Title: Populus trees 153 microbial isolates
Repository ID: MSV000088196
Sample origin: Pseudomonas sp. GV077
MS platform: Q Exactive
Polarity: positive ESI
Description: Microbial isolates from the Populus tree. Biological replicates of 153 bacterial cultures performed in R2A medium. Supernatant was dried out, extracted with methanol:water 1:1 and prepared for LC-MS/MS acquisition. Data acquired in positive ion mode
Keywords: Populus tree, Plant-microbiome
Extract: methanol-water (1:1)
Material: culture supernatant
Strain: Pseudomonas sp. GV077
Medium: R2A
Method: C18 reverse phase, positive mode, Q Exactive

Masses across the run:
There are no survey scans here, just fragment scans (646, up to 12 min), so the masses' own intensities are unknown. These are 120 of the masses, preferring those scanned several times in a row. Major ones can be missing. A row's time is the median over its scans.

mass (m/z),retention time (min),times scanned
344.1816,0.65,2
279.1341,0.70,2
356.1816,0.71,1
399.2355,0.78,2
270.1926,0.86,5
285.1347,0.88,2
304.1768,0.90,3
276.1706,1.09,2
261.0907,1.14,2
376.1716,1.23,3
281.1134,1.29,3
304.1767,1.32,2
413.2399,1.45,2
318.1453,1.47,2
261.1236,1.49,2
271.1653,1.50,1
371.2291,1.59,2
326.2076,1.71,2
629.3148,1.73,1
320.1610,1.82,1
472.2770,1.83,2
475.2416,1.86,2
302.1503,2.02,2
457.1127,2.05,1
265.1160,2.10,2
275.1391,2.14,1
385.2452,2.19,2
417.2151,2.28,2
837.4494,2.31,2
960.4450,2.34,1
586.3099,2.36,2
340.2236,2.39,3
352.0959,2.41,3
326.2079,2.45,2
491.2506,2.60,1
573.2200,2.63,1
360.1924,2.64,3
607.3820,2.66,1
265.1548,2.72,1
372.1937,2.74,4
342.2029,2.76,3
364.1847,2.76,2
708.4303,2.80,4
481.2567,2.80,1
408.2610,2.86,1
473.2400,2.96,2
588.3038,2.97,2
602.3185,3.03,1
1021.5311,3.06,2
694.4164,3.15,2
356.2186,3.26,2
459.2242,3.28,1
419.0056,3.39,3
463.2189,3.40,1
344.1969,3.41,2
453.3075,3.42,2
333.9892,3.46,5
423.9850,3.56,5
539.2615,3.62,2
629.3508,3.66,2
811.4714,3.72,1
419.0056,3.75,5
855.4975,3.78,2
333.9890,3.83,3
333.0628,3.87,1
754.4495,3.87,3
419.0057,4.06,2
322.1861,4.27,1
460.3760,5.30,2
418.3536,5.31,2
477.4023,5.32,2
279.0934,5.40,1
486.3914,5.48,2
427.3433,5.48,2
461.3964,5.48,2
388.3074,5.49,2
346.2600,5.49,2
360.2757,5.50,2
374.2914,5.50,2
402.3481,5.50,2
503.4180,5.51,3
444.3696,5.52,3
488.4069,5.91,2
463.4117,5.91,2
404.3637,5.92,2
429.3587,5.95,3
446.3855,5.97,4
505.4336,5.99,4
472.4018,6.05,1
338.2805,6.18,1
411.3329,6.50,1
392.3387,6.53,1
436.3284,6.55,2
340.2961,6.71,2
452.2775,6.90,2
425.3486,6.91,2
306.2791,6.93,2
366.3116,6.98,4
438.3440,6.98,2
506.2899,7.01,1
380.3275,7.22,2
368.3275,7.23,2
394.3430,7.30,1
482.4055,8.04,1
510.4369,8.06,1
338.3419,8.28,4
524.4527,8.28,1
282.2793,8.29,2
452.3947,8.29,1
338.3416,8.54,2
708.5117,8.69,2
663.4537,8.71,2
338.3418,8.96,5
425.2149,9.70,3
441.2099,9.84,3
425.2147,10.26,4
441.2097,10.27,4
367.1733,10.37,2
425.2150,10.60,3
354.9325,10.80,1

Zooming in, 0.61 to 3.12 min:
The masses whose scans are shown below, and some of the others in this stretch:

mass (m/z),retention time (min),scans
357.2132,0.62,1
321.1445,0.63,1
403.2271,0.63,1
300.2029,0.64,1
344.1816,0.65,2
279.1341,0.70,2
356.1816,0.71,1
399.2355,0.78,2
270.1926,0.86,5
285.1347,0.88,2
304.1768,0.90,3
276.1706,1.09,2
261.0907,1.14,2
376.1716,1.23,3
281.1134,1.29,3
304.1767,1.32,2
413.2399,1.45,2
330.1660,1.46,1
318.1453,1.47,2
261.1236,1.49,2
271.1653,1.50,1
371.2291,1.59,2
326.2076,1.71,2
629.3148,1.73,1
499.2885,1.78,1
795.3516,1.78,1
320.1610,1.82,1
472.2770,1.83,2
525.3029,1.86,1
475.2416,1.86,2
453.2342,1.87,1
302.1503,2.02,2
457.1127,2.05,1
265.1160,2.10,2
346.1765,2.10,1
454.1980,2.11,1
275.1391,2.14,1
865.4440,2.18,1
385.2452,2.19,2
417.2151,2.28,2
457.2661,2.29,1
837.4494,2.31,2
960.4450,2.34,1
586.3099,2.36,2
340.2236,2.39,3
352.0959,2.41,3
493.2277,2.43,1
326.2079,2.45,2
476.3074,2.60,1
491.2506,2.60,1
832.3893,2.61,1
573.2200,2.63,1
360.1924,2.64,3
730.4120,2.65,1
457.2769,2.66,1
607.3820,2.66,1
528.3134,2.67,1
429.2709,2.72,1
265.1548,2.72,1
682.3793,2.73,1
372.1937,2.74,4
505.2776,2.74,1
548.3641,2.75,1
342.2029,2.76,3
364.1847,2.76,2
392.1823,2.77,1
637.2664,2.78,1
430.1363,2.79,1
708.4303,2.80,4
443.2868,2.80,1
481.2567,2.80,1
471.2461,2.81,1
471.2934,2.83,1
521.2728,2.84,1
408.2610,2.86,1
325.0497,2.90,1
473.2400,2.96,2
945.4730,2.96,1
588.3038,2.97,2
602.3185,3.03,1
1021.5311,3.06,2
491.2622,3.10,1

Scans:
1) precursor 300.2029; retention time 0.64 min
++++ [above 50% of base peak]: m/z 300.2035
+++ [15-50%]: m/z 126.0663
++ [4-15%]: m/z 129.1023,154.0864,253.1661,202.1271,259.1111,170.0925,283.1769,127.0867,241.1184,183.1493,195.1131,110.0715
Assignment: Best formula C13H25N5O3 as [M+H]+; not identified further.
Peak formulas, by exact mass:
  110.0715 = C5H8N3+
  126.0663 = C5H8N3O+
  127.0867 = C6H11N2O+
  129.1023 = C6H13N2O+
  154.0864 = C8H12NO2+
  170.0925 = C7H12N3O2+
  183.1493 = C10H19N2O+
  195.1131 = C10H15N2O2+
  253.1661 = C12H21N4O2+
  283.1769 = C13H23N4O3+
  300.2035 = C13H26N5O3+ precursor

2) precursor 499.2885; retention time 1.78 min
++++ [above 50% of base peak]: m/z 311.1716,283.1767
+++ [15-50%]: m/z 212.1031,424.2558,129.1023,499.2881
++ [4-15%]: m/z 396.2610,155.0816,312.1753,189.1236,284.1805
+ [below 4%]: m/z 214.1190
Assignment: Ion C22H39N6O7+, likely [M+H]+ of C22H38N6O7; structure open. Estimated probability 0.99. Class: Polypeptides.
Peak formulas, by exact mass:
  129.1023 = C6H13N2O+
  155.0816 = C7H11N2O2+
  189.1236 = C8H17N2O3+
  212.1031 = C9H14N3O3+
  283.1767 = C13H23N4O3+
  311.1716 = C14H23N4O4+
  396.2610 = C19H34N5O4+
  424.2558 = C20H34N5O5+
  499.2881 = C22H39N6O7+ precursor

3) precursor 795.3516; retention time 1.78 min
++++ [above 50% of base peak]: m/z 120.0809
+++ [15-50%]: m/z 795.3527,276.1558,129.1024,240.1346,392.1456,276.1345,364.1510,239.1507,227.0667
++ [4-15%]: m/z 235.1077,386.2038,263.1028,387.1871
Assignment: Ion C34H51N8O14+, likely [M+H]+ of C34H50N8O14; structure open. Estimated probability 0.99.
Peak formulas, by exact mass:
  120.0809 = C8H10N+
  129.1024 = C6H13N2O+
  227.0667 = C9H11N2O5+
  235.1077 = C12H15N2O3+
  239.1507 = C11H19N4O2+
  240.1346 = C11H18N3O3+
  263.1028 = C13H15N2O4+
  276.1345 = C14H18N3O3+
  276.1558 = C11H22N3O5+
  795.3527 = C34H51N8O14+ precursor

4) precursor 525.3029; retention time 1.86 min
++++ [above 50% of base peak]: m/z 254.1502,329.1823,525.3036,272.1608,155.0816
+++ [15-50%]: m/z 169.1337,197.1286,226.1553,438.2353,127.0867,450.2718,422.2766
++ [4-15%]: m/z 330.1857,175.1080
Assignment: Ion C24H41N6O7+, likely [M+H]+ of C24H40N6O7; structure open. Estimated probability 0.90. Class: Polypeptides.
Possible structures for C24H40N6O7 [M+H]+ (probability):
  CC(C)C(NC(=O)C1CCCN1)C(=O)NCC(=O)N1CCCC1C(=O)NC(C(=O)NCC(=O)O)C(C)C (in silico) 0.21
  something else 0.79
Peak formulas, by exact mass:
  127.0867 = C6H11N2O+
  155.0816 = C7H11N2O2+
  169.1337 = C9H17N2O+
  175.1080 = C7H15N2O3+
  197.1286 = C10H17N2O2+
  226.1553 = C11H20N3O2+
  254.1502 = C12H20N3O3+
  272.1608 = C12H22N3O4+
  329.1823 = C14H25N4O5+
  422.2766 = C21H36N5O4+
  438.2353 = C20H32N5O6+
  450.2718 = C22H36N5O5+
  525.3036 = C24H41N6O7+ precursor

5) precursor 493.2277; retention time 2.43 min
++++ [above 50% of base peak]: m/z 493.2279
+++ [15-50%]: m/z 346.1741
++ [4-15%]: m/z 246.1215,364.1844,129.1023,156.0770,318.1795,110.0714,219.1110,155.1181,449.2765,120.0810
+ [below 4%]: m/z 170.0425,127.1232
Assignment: Ion C21H34N4NaO8+, likely [M+Na]+ of C21H34N4O8; structure open. Estimated probability 0.90. Class: Polypeptides. This ion alone may not settle the call.
Peak formulas, by exact mass:
  110.0714 = C5H8N3+
  120.0810 = C8H10N+
  127.1232 = C7H15N2+
  129.1023 = C6H13N2O+
  155.1181 = C8H15N2O+
  156.0770 = C6H10N3O2+
  170.0425 = C5H9NNaO4+
  219.1110 = C10H16N2NaO2+
  246.1215 = C11H17N3NaO2+
  318.1795 = C15H25N3NaO3+
  346.1741 = C16H25N3NaO4+
  364.1844 = C16H27N3NaO5+
  493.2279 = C21H34N4NaO8+ precursor

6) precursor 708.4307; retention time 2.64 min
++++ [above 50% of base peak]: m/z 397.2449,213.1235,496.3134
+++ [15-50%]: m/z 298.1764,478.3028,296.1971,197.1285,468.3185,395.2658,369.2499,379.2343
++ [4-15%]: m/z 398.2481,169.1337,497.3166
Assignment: [M+H]+ of C34H57N7O9; probably CC(C)C(NC(=O)C(NC(=O)C1CCCN1C(=O)C(N)C(C)O)C(C)C)C(=O)NC(C(=O)N1CCCC1C(=O)N1CCCC1C(=O)O)C(C)C or a near isomer. Estimated probability 0.80. Class: Polypeptides.
Peak formulas, by exact mass:
  169.1337 = C9H17N2O+
  197.1285 = C10H17N2O2+
  213.1235 = C10H17N2O3+
  296.1971 = C15H26N3O3+
  298.1764 = C14H24N3O4+
  496.3134 = C24H42N5O6+

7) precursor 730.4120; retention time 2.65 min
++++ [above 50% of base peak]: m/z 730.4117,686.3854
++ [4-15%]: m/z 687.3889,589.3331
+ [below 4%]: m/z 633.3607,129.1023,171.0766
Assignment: [M+Na]+ of C34H57N7O9; probably CC(C)C(NC(=O)C(NC(=O)C1CCCN1C(=O)C(N)C(C)O)C(C)C)C(=O)NC(C(=O)N1CCCC1C(=O)N1CCCC1C(=O)O)C(C)C or a near isomer. Estimated probability 0.75. Class: Polypeptides. This ion alone may not settle the call.

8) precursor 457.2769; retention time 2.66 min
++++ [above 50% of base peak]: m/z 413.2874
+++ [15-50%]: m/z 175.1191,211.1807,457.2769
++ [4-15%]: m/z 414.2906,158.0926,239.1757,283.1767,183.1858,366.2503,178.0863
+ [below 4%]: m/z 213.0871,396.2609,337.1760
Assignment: Ranked ion formulas (unconfirmed): C20H37N6O6+, score 0.27. Neutral losses: CO2 to 413.2874. Fragments with one fitting formula: 158.0926 C6H12N3O2+.

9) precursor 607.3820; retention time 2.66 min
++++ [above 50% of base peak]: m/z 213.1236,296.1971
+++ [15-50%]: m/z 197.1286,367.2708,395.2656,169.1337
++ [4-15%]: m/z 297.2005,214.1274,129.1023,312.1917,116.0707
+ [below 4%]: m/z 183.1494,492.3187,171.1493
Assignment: [M+H]+ of C30H50N6O7; a weak lead is CC(C)C(NC(=O)C1CCCN1)C(=O)NC(C(=O)NC(C(=O)N1CCCC1C(=O)N1CCCC1C(=O)O)C(C)C)C(C)C or something close to it. Estimated probability 0.65.
Peak formulas, by exact mass:
  116.0707 = C5H10NO2+
  129.1023 = C6H13N2O+
  169.1337 = C9H17N2O+
  197.1286 = C10H17N2O2+
  213.1236 = C10H17N2O3+
  296.1971 = C15H26N3O3+
  312.1917 = C15H26N3O4+
  395.2656 = C20H35N4O4+

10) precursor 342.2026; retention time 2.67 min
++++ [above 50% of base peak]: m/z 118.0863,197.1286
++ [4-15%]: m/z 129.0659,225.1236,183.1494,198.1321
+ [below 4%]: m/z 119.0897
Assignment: Tentative composition C16H28N3O5+. Estimated probability 0.85.
Peak formulas, by exact mass:
  118.0863 = C5H12NO2+
  129.0659 = C5H9N2O2+
  183.1494 = C10H19N2O+
  197.1286 = C10H17N2O2+
  225.1236 = C11H17N2O3+

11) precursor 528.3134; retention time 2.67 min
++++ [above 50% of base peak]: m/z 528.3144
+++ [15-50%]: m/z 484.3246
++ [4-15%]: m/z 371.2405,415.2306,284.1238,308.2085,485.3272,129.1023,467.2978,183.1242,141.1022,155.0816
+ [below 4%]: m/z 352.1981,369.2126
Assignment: Neutral losses: CO2 to 484.3246. Fragments with one fitting formula: 155.0816 C7H11N2O2+, 141.1022 C7H13N2O+, 129.1023 C6H13N2O+.

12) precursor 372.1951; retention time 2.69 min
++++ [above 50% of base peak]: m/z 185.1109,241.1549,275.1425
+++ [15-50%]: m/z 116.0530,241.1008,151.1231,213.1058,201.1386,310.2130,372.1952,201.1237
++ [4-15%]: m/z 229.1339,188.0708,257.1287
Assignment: Tentative composition C17H30N3O4S+. A better scan would help confirm this. Estimated probability 0.74.
Peak formulas, by exact mass:
  116.0530 = C5H10NS+
  151.1231 = C9H15N2+
  185.1109 = C9H17N2S+
  188.0708 = C11H10NO2+
  201.1237 = C9H17N2O3+
  201.1386 = C13H17N2+
  213.1058 = C10H17N2OS+
  229.1339 = C14H17N2O+
  241.1008 = C11H17N2O2S+
  241.1549 = C12H21N2O3+
  257.1287 = C15H17N2O2+
  275.1425 = C12H23N2O3S+
  310.2130 = C16H28N3O3+
  372.1952 = C17H30N3O4S+ precursor

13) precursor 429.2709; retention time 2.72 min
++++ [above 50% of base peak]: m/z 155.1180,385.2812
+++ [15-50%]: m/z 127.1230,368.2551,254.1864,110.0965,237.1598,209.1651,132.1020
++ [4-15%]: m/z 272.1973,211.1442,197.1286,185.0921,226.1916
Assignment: Tentative composition C20H37N4O6+. Estimated probability 0.64.
Peak formulas, by exact mass:
  110.0965 = C7H12N+
  127.1230 = C7H15N2+
  132.1020 = C6H14NO2+
  155.1180 = C8H15N2O+
  185.0921 = C8H13N2O3+
  197.1286 = C10H17N2O2+
  209.1651 = C12H21N2O+
  211.1442 = C11H19N2O2+
  226.1916 = C12H24N3O+
  237.1598 = C13H21N2O2+
  254.1864 = C13H24N3O2+
  272.1973 = C13H26N3O3+
  368.2551 = C19H34N3O4+
  385.2812 = C19H37N4O4+

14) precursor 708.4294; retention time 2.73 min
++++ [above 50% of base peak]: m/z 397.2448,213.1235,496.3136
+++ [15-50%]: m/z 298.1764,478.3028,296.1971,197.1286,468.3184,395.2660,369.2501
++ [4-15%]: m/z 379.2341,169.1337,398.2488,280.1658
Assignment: [M+H]+ of C34H57N7O9; probably CC(C)C(NC(=O)C(NC(=O)C1CCCN1C(=O)C(N)C(C)O)C(C)C)C(=O)NC(C(=O)N1CCCC1C(=O)N1CCCC1C(=O)O)C(C)C or a near isomer. Estimated probability 0.80. Class: Polypeptides.
Peak formulas, by exact mass:
  169.1337 = C9H17N2O+
  197.1286 = C10H17N2O2+
  213.1235 = C10H17N2O3+
  280.1658 = C14H22N3O3+
  296.1971 = C15H26N3O3+
  298.1764 = C14H24N3O4+
  496.3136 = C24H42N5O6+

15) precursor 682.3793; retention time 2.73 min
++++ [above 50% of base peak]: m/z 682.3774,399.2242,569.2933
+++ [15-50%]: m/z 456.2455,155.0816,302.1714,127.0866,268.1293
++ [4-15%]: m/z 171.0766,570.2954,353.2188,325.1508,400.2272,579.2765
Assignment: Fragments with one fitting formula: 171.0766 C7H11N2O3+, 155.0816 C7H11N2O2+, 127.0866 C6H11N2O+.

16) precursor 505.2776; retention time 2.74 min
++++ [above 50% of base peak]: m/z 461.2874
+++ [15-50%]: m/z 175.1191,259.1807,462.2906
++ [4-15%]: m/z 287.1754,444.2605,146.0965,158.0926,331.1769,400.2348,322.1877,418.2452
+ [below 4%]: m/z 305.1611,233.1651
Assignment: Ion C24H37N6O6+, likely [M+H]+ of C24H36N6O6; structure open. Estimated probability 0.88.
Peak formulas, by exact mass:
  146.0965 = C10H12N+
  158.0926 = C6H12N3O2+
  175.1191 = C6H15N4O2+
  259.1807 = C16H23N2O+
  287.1754 = C17H23N2O2+
  322.1877 = C15H24N5O3+
  331.1769 = C17H23N4O3+
  400.2348 = C21H30N5O3+
  418.2452 = C21H32N5O4+
  444.2605 = C23H34N5O4+
  461.2874 = C23H37N6O4+

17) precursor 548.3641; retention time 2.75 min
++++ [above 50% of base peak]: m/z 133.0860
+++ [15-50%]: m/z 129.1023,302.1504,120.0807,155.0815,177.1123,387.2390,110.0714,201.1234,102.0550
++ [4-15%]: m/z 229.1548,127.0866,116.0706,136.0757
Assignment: Fragments with one fitting formula: 155.0815 C7H11N2O2+, 136.0757 C8H10NO+, 133.0860 C6H13O3+, 129.1023 C6H13N2O+, 127.0866 C6H11N2O+, 120.0807 C8H10N+, 116.0706 C5H10NO2+, 110.0714 C5H8N3+, 102.0550 C4H8NO2+. Often a marker: 133.0860 (polyethylene glycol unit), 120.0807 (phenylalanine immonium), 110.0714 (histidine immonium); isomers are possible.

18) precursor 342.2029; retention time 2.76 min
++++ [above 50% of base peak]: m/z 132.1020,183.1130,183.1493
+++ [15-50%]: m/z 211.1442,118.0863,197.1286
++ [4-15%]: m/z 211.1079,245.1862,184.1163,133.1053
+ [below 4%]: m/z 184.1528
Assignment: Ion C16H28N3O5+, likely [M+H]+ of C16H27N3O5; structure open. Estimated probability 0.80.
Peak formulas, by exact mass:
  118.0863 = C5H12NO2+
  132.1020 = C6H14NO2+
  183.1130 = C9H15N2O2+
  183.1493 = C10H19N2O+
  197.1286 = C10H17N2O2+
  211.1079 = C10H15N2O3+
  211.1442 = C11H19N2O2+
  245.1862 = C12H25N2O3+

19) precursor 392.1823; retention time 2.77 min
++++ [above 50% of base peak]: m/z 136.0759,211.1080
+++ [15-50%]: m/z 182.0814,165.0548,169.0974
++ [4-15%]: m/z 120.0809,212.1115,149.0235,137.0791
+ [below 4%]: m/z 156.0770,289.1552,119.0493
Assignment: Ion C19H26N3O6+, likely [M+H]+ of C19H25N3O6; structure open. Estimated probability 0.79.
Peak formulas, by exact mass:
  120.0809 = C8H10N+
  136.0759 = C8H10NO+
  149.0235 = C8H5O3+
  165.0548 = C9H9O3+
  169.0974 = C8H13N2O2+
  182.0814 = C9H12NO3+
  211.1080 = C10H15N2O3+

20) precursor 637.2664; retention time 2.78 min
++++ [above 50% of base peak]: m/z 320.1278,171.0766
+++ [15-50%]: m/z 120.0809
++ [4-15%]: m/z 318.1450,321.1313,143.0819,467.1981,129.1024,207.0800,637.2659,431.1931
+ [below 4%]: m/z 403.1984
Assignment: Ranked ion formulas (unconfirmed): C36H37N4O7+, score 0.10. Fragments with one fitting formula: 171.0766 C7H11N2O3+, 143.0819 C6H11N2O2+, 129.1024 C6H13N2O+, 120.0809 C8H10N+. Often a marker: 120.0809 (phenylalanine immonium); isomers are possible.

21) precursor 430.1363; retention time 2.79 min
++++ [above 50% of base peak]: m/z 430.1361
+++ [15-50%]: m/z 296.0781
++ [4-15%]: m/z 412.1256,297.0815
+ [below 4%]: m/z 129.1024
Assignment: Tentatively O=c1[nH]c(=O)c2nc(-c3c[nH]c4ccccc34)c(=O)n(CC(O)C(O)C(O)CO)c2[nH]1 (C19H19N5O7, [M+H]+). Estimated probability 0.62. Class: Pteridines and derivatives.
Possible structures for C19H19N5O7 [M+H]+ (probability):
  O=c1[nH]c(=O)c2nc(-c3c[nH]c4ccccc34)c(=O)n(CC(O)C(O)C(O)CO)c2[nH]1 0.62
  something else 0.38
Peak formulas, by exact mass:
  296.0781 = C14H10N5O3+
  412.1256 = C19H18N5O6+
  430.1361 = C19H20N5O7+ precursor

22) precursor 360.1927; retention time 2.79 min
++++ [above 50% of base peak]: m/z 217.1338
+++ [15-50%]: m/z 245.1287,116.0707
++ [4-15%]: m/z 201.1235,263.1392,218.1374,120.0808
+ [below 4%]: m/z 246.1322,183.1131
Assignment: [M+H]+ of C19H25N3O4; probably Pro-Phe-Pro, O=C(NC(Cc1ccccc1)C(=O)N1CCCC1C(=O)O)C1CCCN1 or a near isomer. Estimated probability 0.73. Class: Polypeptides.
Peak formulas, by exact mass:
  116.0707 = C5H10NO2+
  120.0808 = C8H10N+
  201.1235 = C9H17N2O3+
  217.1338 = C13H17N2O+
  245.1287 = C14H17N2O2+
  263.1392 = C14H19N2O3+

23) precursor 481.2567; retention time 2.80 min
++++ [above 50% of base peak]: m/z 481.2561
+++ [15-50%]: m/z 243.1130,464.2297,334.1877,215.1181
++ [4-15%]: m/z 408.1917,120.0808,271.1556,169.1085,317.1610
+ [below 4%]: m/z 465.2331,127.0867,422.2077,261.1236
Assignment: Tentative composition C25H33N6O4+. Estimated probability 0.76.
Peak formulas, by exact mass:
  120.0808 = C8H10N+
  127.0867 = C6H11N2O+
  169.1085 = C7H13N4O+
  215.1181 = C13H15N2O+
  243.1130 = C14H15N2O2+
  261.1236 = C14H17N2O3+
  271.1556 = C15H19N4O+
  317.1610 = C16H21N4O3+
  334.1877 = C16H24N5O3+
  408.1917 = C23H26N3O4+
  422.2077 = C24H28N3O4+
  464.2297 = C25H30N5O4+
  481.2561 = C25H33N6O4+ precursor

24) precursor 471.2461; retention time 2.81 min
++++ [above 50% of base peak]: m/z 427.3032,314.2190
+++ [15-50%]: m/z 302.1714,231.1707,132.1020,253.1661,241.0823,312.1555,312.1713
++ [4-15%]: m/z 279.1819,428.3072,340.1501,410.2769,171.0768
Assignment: Tentative composition C21H35N4O8+. A better scan would help confirm this. Estimated probability 0.77.
Peak formulas, by exact mass:
  132.1020 = C6H14NO2+
  171.0768 = C7H11N2O3+
  231.1707 = C11H23N2O3+
  241.0823 = C10H13N2O5+
  253.1661 = C12H21N4O2+
  279.1819 = C14H23N4O2+
  302.1714 = C13H24N3O5+
  312.1555 = C14H22N3O5+
  312.1713 = C18H22N3O2+
  340.1501 = C15H22N3O6+

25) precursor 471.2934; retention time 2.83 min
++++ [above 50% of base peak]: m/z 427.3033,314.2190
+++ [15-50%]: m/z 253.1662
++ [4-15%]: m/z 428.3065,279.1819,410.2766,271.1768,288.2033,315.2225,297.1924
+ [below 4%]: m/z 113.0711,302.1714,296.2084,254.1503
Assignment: Neutral losses: CO2 to 427.3033.

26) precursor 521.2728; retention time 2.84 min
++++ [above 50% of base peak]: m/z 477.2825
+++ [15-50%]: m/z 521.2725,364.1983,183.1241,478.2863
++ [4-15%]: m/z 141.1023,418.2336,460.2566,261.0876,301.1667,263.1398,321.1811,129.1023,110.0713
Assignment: Neutral losses: CO2 to 477.2825. Fragments with one fitting formula: 141.1023 C7H13N2O+, 129.1023 C6H13N2O+, 110.0713 C5H8N3+.

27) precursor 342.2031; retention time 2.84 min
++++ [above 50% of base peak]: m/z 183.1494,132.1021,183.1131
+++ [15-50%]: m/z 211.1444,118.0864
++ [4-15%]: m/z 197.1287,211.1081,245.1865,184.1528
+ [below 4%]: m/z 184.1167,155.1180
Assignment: Ion C16H28N3O5+, likely [M+H]+ of C16H27N3O5; structure open. Estimated probability 0.80.
Peak formulas, by exact mass:
  118.0864 = C5H12NO2+
  132.1021 = C6H14NO2+
  183.1131 = C9H15N2O2+
  183.1494 = C10H19N2O+
  197.1287 = C10H17N2O2+
  211.1081 = C10H15N2O3+
  211.1444 = C11H19N2O2+
  245.1865 = C12H25N2O3+

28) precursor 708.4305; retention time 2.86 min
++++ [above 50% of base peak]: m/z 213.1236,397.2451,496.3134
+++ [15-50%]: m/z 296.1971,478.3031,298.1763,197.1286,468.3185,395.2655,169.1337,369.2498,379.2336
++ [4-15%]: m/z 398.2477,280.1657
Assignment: [M+H]+ of C34H57N7O9; probably CC(C)C(NC(=O)C(NC(=O)C1CCCN1C(=O)C(N)C(C)O)C(C)C)C(=O)NC(C(=O)N1CCCC1C(=O)N1CCCC1C(=O)O)C(C)C or a near isomer. Estimated probability 0.80.
Peak formulas, by exact mass:
  169.1337 = C9H17N2O+
  197.1286 = C10H17N2O2+
  213.1236 = C10H17N2O3+
  280.1657 = C14H22N3O3+
  296.1971 = C15H26N3O3+
  298.1763 = C14H24N3O4+
  496.3134 = C24H42N5O6+

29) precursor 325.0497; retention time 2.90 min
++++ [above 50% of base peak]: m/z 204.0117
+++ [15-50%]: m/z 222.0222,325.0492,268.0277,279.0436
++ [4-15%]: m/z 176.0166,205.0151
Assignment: Ion C13H13N2O6S+, likely [M+H]+ of C13H12N2O6S; structure open. Estimated probability 0.96. Class: Carboxylic acids and derivatives.
Peak formulas, by exact mass:
  176.0166 = C9H6NOS+
  204.0117 = C10H6NO2S+
  222.0222 = C10H8NO3S+
  268.0277 = C11H10NO5S+
  279.0436 = C12H11N2O4S+
  325.0492 = C13H13N2O6S+ precursor

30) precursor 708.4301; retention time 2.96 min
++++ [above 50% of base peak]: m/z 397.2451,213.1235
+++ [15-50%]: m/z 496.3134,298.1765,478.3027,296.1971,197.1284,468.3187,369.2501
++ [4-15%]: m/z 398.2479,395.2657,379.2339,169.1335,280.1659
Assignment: [M+H]+ of C34H57N7O9; probably CC(C)C(NC(=O)C(NC(=O)C1CCCN1C(=O)C(N)C(C)O)C(C)C)C(=O)NC(C(=O)N1CCCC1C(=O)N1CCCC1C(=O)O)C(C)C or a near isomer. Estimated probability 0.80. Class: Polypeptides.
Peak formulas, by exact mass:
  169.1335 = C9H17N2O+
  197.1284 = C10H17N2O2+
  213.1235 = C10H17N2O3+
  280.1659 = C14H22N3O3+
  296.1971 = C15H26N3O3+
  298.1765 = C14H24N3O4+
  496.3134 = C24H42N5O6+

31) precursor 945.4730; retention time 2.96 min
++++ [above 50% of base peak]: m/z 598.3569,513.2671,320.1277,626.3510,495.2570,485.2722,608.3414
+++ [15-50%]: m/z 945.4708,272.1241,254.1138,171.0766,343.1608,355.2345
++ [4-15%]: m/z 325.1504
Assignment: Ion C48H65N8O12+, likely [2M+H]+ of C24H32N4O6; structure open. This ion alone may not settle the call. Estimated probability 0.79.
Peak formulas, by exact mass:
  171.0766 = C7H11N2O3+
  254.1138 = C11H16N3O4+
  272.1241 = C11H18N3O5+
  320.1277 = C20H18NO3+
  945.4708 = C48H65N8O12+ precursor

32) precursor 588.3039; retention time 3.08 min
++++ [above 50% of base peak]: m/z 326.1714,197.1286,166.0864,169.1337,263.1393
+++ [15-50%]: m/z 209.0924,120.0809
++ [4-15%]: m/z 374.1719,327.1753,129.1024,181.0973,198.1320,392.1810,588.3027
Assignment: [M+H]+ of C29H41N5O8; probably CC(C)C(NC(=O)C1CCCN1)C(=O)NC(CCC(=O)O)C(=O)N1CCCC1C(=O)NC(Cc1ccccc1)C(=O)O or a near isomer. Estimated probability 0.79. Class: Polypeptides.
Peak formulas, by exact mass:
  120.0809 = C8H10N+
  129.1024 = C6H13N2O+
  166.0864 = C9H12NO2+
  169.1337 = C9H17N2O+
  181.0973 = C9H13N2O2+
  197.1286 = C10H17N2O2+
  209.0924 = C10H13N2O3+
  263.1393 = C14H19N2O3+
  326.1714 = C15H24N3O5+
  374.1719 = C19H24N3O5+
  392.1810 = C19H26N3O6+
  588.3027 = C29H42N5O8+ precursor

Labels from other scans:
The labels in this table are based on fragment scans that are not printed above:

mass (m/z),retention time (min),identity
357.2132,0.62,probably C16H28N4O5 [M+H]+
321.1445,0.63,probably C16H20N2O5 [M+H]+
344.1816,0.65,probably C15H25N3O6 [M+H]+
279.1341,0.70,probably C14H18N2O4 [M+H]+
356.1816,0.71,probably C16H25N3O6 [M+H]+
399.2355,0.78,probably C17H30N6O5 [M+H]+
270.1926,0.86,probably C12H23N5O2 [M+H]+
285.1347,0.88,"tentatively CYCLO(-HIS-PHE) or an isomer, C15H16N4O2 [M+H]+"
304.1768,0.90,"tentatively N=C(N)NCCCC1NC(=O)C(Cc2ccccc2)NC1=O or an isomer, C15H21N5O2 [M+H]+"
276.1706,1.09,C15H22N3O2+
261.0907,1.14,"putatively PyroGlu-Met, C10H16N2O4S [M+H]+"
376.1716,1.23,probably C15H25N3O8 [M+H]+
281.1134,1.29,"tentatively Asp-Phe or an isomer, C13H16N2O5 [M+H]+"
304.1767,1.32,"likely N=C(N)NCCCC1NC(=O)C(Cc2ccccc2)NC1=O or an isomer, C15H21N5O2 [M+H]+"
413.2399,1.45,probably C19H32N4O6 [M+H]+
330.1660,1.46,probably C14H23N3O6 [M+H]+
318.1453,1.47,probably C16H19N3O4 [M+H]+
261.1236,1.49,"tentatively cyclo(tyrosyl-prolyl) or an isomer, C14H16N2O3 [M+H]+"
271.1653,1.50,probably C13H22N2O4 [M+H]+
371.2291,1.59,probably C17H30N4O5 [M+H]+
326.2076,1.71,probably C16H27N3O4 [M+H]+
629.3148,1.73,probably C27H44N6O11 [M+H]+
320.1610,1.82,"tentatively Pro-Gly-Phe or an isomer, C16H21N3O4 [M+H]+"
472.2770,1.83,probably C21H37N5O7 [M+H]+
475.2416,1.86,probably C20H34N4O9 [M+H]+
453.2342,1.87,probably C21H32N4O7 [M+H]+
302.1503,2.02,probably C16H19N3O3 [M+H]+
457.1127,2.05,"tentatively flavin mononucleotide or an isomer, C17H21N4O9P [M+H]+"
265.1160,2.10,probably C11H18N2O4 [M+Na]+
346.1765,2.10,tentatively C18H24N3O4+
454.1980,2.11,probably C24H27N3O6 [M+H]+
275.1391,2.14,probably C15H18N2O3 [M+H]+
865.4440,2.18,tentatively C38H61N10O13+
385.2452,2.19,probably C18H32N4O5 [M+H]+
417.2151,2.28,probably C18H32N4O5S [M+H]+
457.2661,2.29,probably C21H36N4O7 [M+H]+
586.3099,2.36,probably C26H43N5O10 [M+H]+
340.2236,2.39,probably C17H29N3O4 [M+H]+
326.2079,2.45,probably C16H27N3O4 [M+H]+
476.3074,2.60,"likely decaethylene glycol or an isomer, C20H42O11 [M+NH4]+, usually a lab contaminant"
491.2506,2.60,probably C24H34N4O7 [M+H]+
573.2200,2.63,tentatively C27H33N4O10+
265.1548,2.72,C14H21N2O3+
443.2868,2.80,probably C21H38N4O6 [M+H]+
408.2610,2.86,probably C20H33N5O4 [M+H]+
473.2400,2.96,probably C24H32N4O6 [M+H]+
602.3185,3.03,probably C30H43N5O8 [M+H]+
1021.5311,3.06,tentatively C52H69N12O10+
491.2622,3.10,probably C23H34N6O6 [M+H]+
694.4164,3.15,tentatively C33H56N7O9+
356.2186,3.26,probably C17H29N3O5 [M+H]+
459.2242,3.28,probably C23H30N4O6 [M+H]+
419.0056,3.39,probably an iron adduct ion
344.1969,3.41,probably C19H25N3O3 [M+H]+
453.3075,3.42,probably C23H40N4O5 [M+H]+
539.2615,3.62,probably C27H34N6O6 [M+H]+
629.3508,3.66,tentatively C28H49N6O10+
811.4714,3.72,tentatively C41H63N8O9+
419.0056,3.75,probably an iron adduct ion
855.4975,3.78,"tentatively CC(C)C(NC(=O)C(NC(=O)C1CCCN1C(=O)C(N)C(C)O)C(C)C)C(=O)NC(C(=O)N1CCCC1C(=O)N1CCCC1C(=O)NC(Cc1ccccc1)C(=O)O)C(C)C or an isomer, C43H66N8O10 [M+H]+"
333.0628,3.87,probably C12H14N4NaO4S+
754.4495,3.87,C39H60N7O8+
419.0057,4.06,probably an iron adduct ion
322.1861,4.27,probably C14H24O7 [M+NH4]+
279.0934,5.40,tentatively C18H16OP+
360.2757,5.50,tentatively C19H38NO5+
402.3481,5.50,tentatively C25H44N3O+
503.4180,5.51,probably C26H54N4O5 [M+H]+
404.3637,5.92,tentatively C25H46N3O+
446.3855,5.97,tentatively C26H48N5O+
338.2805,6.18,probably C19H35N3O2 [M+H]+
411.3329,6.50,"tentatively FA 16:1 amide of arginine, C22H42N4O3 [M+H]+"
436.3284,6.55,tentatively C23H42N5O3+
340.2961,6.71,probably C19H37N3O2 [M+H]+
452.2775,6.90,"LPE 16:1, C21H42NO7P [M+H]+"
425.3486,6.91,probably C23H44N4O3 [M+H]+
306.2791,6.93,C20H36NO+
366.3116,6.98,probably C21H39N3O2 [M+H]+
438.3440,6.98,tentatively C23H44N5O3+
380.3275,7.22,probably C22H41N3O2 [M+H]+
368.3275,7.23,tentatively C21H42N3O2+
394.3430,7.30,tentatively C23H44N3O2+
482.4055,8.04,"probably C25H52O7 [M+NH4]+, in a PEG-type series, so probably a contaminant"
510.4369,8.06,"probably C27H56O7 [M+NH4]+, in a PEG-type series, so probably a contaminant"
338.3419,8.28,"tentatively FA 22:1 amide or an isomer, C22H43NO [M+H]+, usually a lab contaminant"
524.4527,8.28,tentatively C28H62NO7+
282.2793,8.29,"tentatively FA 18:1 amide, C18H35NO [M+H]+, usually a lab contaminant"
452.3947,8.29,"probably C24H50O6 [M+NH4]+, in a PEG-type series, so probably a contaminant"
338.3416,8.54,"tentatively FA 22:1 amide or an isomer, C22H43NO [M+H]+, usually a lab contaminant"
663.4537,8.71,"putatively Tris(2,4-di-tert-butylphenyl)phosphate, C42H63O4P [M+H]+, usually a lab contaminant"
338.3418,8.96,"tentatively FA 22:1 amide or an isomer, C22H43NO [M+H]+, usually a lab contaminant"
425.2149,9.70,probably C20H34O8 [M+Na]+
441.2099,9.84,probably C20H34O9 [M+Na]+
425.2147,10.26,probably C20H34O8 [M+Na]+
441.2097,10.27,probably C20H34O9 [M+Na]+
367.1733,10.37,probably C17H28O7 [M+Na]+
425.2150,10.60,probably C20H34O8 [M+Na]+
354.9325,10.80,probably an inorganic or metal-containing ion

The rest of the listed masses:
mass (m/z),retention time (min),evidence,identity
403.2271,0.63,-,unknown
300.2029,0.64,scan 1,probably C13H25N5O3 [M+H]+
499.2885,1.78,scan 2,probably C22H38N6O7 [M+H]+
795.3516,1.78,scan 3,probably C34H50N8O14 [M+H]+
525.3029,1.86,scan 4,probably C24H40N6O7 [M+H]+
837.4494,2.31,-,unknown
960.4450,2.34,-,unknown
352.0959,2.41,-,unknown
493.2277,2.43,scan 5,probably C21H34N4O8 [M+Na]+
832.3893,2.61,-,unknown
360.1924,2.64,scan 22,"likely Pro-Phe-Pro or an isomer, C19H25N3O4 [M+H]+"
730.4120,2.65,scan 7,"likely CC(C)C(NC(=O)C(NC(=O)C1CCCN1C(=O)C(N)C(C)O)C(C)C)C(=O)NC(C(=O)N1CCCC1C(=O)N1CCCC1C(=O)O)C(C)C or an isomer, C34H57N7O9 [M+Na]+"
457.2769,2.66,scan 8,unknown
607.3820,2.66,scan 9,"tentatively CC(C)C(NC(=O)C1CCCN1)C(=O)NC(C(=O)NC(C(=O)N1CCCC1C(=O)N1CCCC1C(=O)O)C(C)C)C(C)C or an isomer, C30H50N6O7 [M+H]+"
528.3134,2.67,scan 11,unknown
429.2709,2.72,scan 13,tentatively C20H37N4O6+
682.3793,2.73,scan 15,unknown
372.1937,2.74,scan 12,tentatively C17H30N3O4S+
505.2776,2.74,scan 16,probably C24H36N6O6 [M+H]+
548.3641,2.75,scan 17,unknown
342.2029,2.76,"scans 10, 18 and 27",probably C16H27N3O5 [M+H]+
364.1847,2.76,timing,probably [M+Na]+ of the molecule that gives 342.2029 (C16H27N3O5)
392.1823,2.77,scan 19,probably C19H25N3O6 [M+H]+
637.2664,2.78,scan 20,unknown
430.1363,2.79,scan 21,"tentatively O=c1[nH]c(=O)c2nc(-c3c[nH]c4ccccc34)c(=O)n(CC(O)C(O)C(O)CO)c2[nH]1, C19H19N5O7 [M+H]+"
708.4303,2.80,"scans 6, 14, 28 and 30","likely CC(C)C(NC(=O)C(NC(=O)C1CCCN1C(=O)C(N)C(C)O)C(C)C)C(=O)NC(C(=O)N1CCCC1C(=O)N1CCCC1C(=O)O)C(C)C or an isomer, C34H57N7O9 [M+H]+"
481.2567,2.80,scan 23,tentatively C25H33N6O4+
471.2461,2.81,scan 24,tentatively C21H35N4O8+
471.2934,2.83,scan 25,unknown
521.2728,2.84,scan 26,unknown
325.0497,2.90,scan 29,probably C13H12N2O6S [M+H]+
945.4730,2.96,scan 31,probably C24H32N4O6 [2M+H]+
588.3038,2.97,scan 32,"likely CC(C)C(NC(=O)C1CCCN1)C(=O)NC(CCC(=O)O)C(=O)N1CCCC1C(=O)NC(Cc1ccccc1)C(=O)O or an isomer, C29H41N5O8 [M+H]+"
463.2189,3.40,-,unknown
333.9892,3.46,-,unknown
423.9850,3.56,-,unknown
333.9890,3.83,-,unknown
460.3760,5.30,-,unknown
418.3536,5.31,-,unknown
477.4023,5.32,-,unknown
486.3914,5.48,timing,probably [M+H-NH3]+ of the molecule that gives 503.4180 (C26H54N4O5)
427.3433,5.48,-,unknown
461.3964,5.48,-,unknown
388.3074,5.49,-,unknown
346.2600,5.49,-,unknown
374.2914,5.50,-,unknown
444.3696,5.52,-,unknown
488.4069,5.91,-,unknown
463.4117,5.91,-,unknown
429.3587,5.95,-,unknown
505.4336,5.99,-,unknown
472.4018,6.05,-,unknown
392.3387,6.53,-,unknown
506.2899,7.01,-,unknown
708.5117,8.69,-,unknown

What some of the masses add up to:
- At 2.76 min, 2 masses probably come from one molecule, C16H27N3O5: 342.2029 [M+H]+ and 364.1847 [M+Na]+.
- At 5.51 min, 2 masses probably come from one molecule, C26H54N4O5: 503.4180 [M+H]+ and 486.3914 [M+H-NH3]+.